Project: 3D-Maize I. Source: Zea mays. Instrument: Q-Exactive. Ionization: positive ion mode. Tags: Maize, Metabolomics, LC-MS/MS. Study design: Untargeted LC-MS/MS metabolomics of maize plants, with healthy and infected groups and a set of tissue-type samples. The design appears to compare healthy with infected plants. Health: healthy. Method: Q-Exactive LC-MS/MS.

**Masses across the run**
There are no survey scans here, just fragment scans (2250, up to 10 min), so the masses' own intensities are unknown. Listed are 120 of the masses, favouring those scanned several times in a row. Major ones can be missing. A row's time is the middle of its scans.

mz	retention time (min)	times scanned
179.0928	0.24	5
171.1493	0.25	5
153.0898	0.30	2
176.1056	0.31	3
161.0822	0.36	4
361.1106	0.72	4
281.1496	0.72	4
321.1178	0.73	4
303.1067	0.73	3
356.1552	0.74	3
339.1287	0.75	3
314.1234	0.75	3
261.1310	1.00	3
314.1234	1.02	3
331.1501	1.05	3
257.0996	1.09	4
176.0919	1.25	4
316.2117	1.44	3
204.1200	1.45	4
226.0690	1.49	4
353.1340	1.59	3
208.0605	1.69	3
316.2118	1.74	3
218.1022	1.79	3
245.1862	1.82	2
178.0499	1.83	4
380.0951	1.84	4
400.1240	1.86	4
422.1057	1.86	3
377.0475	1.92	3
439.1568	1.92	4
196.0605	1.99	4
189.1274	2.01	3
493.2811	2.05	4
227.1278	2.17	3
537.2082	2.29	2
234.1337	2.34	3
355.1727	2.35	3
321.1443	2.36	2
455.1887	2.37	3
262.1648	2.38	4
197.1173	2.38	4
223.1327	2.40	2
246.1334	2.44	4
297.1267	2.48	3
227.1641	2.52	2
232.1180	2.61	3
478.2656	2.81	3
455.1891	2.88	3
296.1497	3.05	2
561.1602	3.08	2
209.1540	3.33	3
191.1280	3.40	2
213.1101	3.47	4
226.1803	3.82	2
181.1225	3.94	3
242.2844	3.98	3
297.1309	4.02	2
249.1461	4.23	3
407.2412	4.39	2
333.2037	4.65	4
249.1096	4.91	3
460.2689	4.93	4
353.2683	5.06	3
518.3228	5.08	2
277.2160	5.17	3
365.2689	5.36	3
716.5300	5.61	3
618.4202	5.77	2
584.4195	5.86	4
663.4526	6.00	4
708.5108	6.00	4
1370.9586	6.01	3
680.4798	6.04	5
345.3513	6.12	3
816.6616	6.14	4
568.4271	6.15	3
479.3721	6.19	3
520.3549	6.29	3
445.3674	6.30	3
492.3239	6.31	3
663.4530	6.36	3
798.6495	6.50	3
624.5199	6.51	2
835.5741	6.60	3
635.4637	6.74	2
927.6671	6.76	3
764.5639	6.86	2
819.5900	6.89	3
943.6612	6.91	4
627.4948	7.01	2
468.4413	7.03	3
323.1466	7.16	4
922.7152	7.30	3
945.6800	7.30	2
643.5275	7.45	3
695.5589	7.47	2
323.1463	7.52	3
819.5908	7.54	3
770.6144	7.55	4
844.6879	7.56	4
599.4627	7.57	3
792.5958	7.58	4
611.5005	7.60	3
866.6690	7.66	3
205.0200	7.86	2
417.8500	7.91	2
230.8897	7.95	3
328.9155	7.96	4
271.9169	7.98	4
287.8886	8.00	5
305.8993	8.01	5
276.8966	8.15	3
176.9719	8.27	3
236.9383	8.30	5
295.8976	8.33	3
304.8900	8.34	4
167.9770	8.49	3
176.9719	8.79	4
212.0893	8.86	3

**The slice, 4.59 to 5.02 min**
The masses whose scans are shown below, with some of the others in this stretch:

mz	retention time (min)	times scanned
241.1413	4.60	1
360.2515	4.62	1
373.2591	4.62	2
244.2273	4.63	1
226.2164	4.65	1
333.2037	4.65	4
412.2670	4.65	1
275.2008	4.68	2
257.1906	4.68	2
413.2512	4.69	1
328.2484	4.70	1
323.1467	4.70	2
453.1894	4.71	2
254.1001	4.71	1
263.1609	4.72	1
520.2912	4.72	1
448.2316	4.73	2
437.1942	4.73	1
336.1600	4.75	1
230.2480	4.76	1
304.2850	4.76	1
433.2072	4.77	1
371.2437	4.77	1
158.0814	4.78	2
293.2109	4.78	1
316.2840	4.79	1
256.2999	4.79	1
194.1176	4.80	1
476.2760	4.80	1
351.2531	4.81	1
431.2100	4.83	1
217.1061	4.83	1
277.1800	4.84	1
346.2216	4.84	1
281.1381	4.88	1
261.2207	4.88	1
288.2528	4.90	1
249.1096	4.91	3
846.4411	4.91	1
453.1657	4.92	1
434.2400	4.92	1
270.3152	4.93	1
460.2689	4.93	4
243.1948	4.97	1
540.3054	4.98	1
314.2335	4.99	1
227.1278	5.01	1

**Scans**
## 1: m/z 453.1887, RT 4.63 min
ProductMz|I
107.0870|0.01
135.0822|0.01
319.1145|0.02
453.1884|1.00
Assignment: Tentative composition C24H30NaO7+. This scan alone may not settle the call.

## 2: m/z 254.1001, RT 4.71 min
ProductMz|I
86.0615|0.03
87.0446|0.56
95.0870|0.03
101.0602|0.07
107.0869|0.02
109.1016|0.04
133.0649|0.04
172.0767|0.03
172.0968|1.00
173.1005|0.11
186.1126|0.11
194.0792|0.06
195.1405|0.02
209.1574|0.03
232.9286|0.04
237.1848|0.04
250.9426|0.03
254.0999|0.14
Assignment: [M+Na]+ of C10H17NO5; best candidate, uncertain: 2-[acetyl(2-acetyloxyethyl)amino]ethyl acetate, CC(=O)OCCN(CCOC(C)=O)C(C)=O. Likely class: Carboxylic acids and derivatives.
Possible structures for C10H17NO5 [M+Na]+ (probability):
2-[acetyl(2-acetyloxyethyl)amino]ethyl acetate, CC(=O)OCCN(CCOC(C)=O)C(C)=O (64%)
not listed (36%)
Peak formulas, by exact mass:
87.0446 C4H7O2+
101.0602 C5H9O2+
109.1016 C8H13+
172.0968 C8H14NO3+
186.1126 C9H16NO3+
194.0792 C8H13NNaO3+
254.0999 C10H17NNaO5+ precursor

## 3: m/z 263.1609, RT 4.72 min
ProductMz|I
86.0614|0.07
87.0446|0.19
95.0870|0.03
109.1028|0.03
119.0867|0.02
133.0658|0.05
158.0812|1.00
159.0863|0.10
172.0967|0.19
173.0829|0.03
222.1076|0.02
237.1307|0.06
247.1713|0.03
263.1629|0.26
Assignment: Tentative composition C11H23N2O5+. This scan alone may not settle the call.
Peak formulas, by exact mass:
87.0446 C4H7O2+
133.0658 C9H9O+
158.0812 C7H12NO3+
172.0967 C8H14NO3+
263.1629 C11H23N2O5+ precursor

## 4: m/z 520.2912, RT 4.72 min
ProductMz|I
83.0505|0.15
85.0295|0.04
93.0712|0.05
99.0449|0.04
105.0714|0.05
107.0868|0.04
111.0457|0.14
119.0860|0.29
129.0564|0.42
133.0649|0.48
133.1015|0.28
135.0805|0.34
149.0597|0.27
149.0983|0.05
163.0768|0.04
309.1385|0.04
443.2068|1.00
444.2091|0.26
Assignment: C28H42NO8+; most likely C28H38O8 as [M+NH4]+. No structure assigned.
Peak formulas, by exact mass:
85.0295 C4H5O2+
99.0449 C5H7O2+
107.0868 C8H11+
119.0860 C9H11+
133.0649 C9H9O+
133.1015 C10H13+
135.0805 C9H11O+
149.0597 C9H9O2+
443.2068 C25H31O7+

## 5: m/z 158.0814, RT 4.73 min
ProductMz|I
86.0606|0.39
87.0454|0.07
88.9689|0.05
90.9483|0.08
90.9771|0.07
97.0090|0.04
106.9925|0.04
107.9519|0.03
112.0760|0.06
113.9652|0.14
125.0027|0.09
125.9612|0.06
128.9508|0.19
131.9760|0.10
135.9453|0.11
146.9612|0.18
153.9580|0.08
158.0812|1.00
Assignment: Reads as inorganic or metal-containing ion. This scan alone may not settle the call.

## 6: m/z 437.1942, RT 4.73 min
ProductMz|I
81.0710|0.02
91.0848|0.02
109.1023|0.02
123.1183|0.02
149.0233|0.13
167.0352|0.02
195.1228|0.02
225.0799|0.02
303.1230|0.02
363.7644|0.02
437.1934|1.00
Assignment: Tentative composition C24H30NaO6+. This scan alone may not settle the call.
Peak formulas, by exact mass:
81.0710 C6H9+
109.1023 C8H13+
149.0233 C8H5O3+
167.0352 C8H7O4+
195.1228 C8H19O5+
303.1230 C17H19O5+
437.1934 C24H30NaO6+ precursor

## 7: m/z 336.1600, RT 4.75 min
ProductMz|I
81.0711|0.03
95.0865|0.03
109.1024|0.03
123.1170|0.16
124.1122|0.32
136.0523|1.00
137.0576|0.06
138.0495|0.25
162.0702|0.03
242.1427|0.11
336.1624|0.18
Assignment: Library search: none. No confident formula. Small ions: 124.1122 C8H14N+.

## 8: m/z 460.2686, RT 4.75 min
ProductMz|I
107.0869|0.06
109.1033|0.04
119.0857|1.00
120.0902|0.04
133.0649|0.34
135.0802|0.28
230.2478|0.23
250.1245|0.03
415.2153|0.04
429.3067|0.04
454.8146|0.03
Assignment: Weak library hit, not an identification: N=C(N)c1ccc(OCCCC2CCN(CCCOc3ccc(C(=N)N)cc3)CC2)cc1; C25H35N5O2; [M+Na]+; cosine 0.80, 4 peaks. No confident formula. Small ions: 119.0857 C9H11+.

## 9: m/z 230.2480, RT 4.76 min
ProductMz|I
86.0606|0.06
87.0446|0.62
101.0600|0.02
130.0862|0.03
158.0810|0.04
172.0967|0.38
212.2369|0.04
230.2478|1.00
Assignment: Tentative composition C14H32NO+. This spectrum alone may not be enough to confirm it. Much of the strong signal is not assigned to this ion.

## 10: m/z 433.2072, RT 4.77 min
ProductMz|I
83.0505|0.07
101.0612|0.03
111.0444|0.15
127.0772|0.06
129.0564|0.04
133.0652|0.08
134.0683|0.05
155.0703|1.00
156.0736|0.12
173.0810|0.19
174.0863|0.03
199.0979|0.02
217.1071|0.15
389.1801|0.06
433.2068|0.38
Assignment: [M+H]+ of C20H32O10; best candidate, uncertain: 1,4,7,14,17,20-hexaoxacyclohexacosane-8,13,21,26-tetrone, O=C1CCCCC(=O)OCCOCCOC(=O)CCCCC(=O)OCCOCCO1. Likely class: Carboxylic acids and derivatives.
Possible structures for C20H32O10 [M+H]+ (probability):
1,4,7,14,17,20-hexaoxacyclohexacosane-8,13,21,26-tetrone, O=C1CCCCC(=O)OCCOCCOC(=O)CCCCC(=O)OCCOCCO1 (67%)
not listed (33%)
Peak formulas, by exact mass:
111.0444 C6H7O2+
133.0652 C9H9O+
155.0703 C8H11O3+
173.0810 C8H13O4+
217.1071 C10H17O5+
389.1801 C18H29O9+
433.2068 C20H33O10+ precursor

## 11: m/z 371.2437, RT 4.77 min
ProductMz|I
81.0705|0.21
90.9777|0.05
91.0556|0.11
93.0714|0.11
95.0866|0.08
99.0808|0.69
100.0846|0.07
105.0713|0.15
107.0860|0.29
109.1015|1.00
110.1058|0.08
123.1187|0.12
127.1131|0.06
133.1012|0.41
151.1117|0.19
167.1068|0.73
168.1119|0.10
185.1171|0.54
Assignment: Tentative composition C20H35O6+. Another ion of the same compound would help confirm this.
Peak formulas, by exact mass:
81.0705 C6H9+
95.0866 C7H11+
99.0808 C6H11O+
107.0860 C8H11+
109.1015 C8H13+
127.1131 C8H15O+
133.1012 C10H13+
151.1117 C10H15O+
167.1068 C10H15O2+
185.1171 C10H17O3+

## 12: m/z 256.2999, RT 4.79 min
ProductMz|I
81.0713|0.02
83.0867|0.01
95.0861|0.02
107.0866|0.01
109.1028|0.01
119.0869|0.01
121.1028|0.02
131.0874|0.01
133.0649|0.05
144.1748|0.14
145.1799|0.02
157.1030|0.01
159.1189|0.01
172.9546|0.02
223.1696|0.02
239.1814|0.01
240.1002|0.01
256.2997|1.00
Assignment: Tentative composition C17H38N+.

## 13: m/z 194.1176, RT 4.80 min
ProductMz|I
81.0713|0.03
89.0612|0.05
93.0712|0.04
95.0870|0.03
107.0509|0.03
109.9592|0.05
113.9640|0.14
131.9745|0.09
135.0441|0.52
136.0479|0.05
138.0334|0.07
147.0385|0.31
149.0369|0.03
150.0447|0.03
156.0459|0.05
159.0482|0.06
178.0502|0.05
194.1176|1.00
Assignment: The ion is C11H16NO2+.

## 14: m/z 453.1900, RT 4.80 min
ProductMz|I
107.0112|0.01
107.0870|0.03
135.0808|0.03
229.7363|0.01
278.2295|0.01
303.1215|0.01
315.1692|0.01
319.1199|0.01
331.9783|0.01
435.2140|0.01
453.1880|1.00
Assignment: C24H30NaO7+; most likely C24H30O7 as [M+Na]+. No structure assigned. This scan alone may not settle the call.
Peak formulas, by exact mass:
107.0112 C4H4NaO2+
135.0808 C9H11O+
303.1215 C15H20NaO5+
319.1199 C17H19O6+
453.1880 C24H30NaO7+ precursor

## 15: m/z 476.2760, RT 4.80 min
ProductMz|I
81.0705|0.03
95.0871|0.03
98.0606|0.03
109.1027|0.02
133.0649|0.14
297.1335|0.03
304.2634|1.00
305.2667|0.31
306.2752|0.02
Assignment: Tentative composition C23H43NO7P+. This scan alone may not settle the call.
Peak formulas, by exact mass:
133.0649 C9H9O+
304.2634 C20H34NO+

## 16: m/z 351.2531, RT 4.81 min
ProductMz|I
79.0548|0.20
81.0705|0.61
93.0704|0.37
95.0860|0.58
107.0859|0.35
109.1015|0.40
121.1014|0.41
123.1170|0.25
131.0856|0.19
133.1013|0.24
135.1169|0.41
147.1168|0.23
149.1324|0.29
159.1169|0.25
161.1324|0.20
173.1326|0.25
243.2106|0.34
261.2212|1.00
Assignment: Tentatively the lipid FA 18:3 ester of lactic acid (C21H34O4, [M+H]+).
Peak formulas, by exact mass:
79.0548 C6H7+
81.0705 C6H9+
93.0704 C7H9+
95.0860 C7H11+
107.0859 C8H11+
109.1015 C8H13+
121.1014 C9H13+
131.0856 C10H11+
133.1013 C10H13+
135.1169 C10H15+
147.1168 C11H15+
149.1324 C11H17+
159.1169 C12H15+
161.1324 C12H17+
173.1326 C13H17+
243.2106 C18H27+
261.2212 C18H29O+

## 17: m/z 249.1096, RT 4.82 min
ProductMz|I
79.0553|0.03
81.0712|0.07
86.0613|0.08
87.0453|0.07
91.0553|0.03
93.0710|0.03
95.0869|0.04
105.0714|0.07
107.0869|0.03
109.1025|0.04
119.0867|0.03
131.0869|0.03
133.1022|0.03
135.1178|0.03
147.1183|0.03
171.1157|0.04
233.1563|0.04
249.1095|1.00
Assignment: Tentative composition C12H18NaO4+. This scan alone may not settle the call.

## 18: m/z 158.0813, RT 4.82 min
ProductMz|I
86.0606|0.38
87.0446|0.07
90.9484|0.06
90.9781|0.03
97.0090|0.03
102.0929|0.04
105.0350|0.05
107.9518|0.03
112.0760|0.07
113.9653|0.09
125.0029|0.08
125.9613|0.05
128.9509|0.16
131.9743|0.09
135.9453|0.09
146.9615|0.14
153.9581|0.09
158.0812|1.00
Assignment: Reads as inorganic or metal-containing ion. This scan alone may not settle the call.

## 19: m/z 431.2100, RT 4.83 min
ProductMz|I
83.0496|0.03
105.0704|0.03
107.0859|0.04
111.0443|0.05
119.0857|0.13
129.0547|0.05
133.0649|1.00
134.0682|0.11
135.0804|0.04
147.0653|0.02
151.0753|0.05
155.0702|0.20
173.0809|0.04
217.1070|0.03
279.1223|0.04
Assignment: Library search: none. Ranked ion formulas (unconfirmed): C21H35O7S+ 0.78. If C21H35O7S+: peaks explained: 173.0809 C8H13O4+, 155.0702 C8H11O3+, 151.0753 C9H11O2+, 135.0804 C9H11O+, 133.0649 C9H9O+, 129.0547 C6H9O3+, 119.0857 C9H11+, 111.0443 C6H7O2+.

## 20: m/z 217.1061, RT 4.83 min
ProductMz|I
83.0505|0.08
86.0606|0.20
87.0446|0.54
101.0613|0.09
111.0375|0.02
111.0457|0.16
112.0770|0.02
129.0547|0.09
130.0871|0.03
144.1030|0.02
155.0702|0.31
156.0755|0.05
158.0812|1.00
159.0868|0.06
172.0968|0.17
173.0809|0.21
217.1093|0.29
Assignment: Tentative composition C10H17O5+. Possibly formed in the source. Much of the strong signal is not assigned to this ion.

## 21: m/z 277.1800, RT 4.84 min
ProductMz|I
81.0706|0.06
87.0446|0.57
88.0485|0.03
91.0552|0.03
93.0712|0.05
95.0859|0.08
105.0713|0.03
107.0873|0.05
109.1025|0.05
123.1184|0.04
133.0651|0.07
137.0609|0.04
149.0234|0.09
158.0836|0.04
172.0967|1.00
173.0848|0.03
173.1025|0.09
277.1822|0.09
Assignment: Tentative composition C17H25O3+. This scan alone may not settle the call. Much of the strong signal is not assigned to this ion.

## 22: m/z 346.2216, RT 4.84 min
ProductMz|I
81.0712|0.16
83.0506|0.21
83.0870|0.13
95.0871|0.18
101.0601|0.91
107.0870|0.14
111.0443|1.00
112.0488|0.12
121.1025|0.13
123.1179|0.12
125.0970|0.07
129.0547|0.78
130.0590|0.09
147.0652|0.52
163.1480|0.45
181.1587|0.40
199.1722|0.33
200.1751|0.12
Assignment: Tentative composition C17H32NO6+. This scan alone may not settle the call.
Peak formulas, by exact mass:
101.0601 C5H9O2+
111.0443 C6H7O2+
125.0970 C8H13O+
129.0547 C6H9O3+
147.0652 C6H11O4+
163.1480 C12H19+
181.1587 C12H21O+

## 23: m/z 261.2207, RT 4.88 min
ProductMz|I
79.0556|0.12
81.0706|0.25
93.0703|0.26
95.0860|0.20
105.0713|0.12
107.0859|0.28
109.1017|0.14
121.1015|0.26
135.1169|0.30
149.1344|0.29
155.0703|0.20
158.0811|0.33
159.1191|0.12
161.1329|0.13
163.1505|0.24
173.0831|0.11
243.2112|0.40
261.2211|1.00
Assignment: The ion is C18H29O+.

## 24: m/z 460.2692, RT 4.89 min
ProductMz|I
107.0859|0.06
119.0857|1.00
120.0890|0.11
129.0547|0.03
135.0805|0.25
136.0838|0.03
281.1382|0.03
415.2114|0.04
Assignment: C26H38NO6+; most likely C26H34O6 as [M+NH4]+. No structure assigned. This scan alone may not settle the call.
Peak formulas, by exact mass:
107.0859 C8H11+
119.0857 C9H11+
135.0805 C9H11O+

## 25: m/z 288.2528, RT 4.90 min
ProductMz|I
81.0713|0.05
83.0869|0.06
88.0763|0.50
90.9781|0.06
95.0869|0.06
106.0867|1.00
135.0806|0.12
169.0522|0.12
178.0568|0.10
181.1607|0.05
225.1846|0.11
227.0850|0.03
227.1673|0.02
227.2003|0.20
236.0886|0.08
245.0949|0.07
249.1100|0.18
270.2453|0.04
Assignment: [M+H]+ of C16H33NO3; probably Lauryl diethanolamide, CCCCCCCCCCCC(=O)N(CCO)CCO or a near isomer. This scan alone may not settle the call.
Possible structures for C16H33NO3 [M+H]+ (probability):
Lauryl diethanolamide, CCCCCCCCCCCC(=O)N(CCO)CCO (14%)
not listed (86%)
Peak formulas, by exact mass:
88.0763 C4H10NO+
106.0867 C4H12NO2+
135.0806 C9H11O+
225.1846 C14H25O2+
227.2003 C14H27O2+

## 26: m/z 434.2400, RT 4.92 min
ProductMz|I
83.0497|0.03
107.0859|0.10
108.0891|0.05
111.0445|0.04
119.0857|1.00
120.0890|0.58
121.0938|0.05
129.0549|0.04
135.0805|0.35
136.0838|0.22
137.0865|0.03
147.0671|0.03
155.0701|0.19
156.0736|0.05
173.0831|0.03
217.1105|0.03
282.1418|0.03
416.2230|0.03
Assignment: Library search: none. No confident formula. Small ions: 119.0857 C9H11+, 107.0859 C8H11+.

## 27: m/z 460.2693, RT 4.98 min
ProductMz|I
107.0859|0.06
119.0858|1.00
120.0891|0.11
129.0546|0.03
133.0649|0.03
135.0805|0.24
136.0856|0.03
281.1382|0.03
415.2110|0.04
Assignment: C26H38NO6+; most likely C26H34O6 as [M+NH4]+. No structure assigned. This scan alone may not settle the call.
Peak formulas, by exact mass:
107.0859 C8H11+
119.0858 C9H11+
135.0805 C9H11O+
415.2110 C24H31O6+

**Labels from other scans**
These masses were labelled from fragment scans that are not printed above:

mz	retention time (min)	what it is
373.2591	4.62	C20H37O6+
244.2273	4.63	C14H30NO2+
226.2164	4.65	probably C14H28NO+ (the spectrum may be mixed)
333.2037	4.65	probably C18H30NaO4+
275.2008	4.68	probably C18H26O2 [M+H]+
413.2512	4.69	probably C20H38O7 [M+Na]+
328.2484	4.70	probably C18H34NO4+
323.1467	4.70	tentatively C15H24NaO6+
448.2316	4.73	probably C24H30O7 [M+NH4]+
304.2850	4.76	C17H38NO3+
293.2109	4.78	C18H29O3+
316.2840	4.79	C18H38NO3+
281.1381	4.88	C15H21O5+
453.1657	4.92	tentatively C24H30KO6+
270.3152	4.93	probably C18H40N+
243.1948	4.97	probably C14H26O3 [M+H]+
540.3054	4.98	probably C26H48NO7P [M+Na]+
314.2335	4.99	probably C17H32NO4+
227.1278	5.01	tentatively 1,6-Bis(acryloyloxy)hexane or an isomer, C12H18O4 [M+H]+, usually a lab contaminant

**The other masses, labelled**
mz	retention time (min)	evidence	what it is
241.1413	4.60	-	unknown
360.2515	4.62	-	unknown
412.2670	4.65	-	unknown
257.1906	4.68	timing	probably [M+H-H2O]+ of the molecule that gives 275.2008 (C18H26O2)
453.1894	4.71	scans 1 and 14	probably C24H30O7 [M+Na]+
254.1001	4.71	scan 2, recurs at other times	tentatively 2-[acetyl(2-acetyloxyethyl)amino]ethyl acetate, C10H17NO5 [M+Na]+, usually a lab contaminant (perhaps background, or a peak's tail)
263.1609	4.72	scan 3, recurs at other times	tentatively C11H23N2O5+ (perhaps background, or a peak's tail)
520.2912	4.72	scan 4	probably C28H38O8 [M+NH4]+
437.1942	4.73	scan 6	tentatively C24H30NaO6+
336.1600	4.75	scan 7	unknown
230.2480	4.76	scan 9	tentatively C14H32NO+ (the spectrum may be mixed)
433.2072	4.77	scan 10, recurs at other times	tentatively 1,4,7,14,17,20-hexaoxacyclohexacosane-8,13,21,26-tetrone, C20H32O10 [M+H]+, usually a lab contaminant (perhaps background, or a peak's tail)
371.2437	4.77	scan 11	tentatively C20H35O6+
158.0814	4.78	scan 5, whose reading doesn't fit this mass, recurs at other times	unknown (perhaps background, or a peak's tail)
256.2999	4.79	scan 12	tentatively C17H38N+
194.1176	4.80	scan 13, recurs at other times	probably C11H16NO2+ (perhaps background, or a peak's tail)
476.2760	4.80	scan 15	tentatively C23H43NO7P+
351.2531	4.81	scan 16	tentatively FA 18:3 ester of lactic acid, C21H34O4 [M+H]+
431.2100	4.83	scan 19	unknown
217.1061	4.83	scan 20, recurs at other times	tentatively C10H17O5+ (the spectrum may be mixed) (perhaps background, or a peak's tail)
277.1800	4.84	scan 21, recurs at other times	tentatively C17H25O3+ (the spectrum may be mixed) (perhaps background, or a peak's tail)
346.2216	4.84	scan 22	tentatively C17H32NO6+
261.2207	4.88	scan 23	probably C18H29O+
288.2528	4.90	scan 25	likely Lauryl diethanolamide or an isomer, C16H33NO3 [M+H]+, usually a lab contaminant
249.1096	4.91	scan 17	tentatively C12H18NaO4+
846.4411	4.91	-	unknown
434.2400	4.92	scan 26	unknown
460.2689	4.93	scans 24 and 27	probably C26H34O6 [M+NH4]+

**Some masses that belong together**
- At 4.68 min, 2 masses probably come from one molecule, C18H26O2: 275.2008 [M+H]+ and 257.1906 [M+H-H2O]+.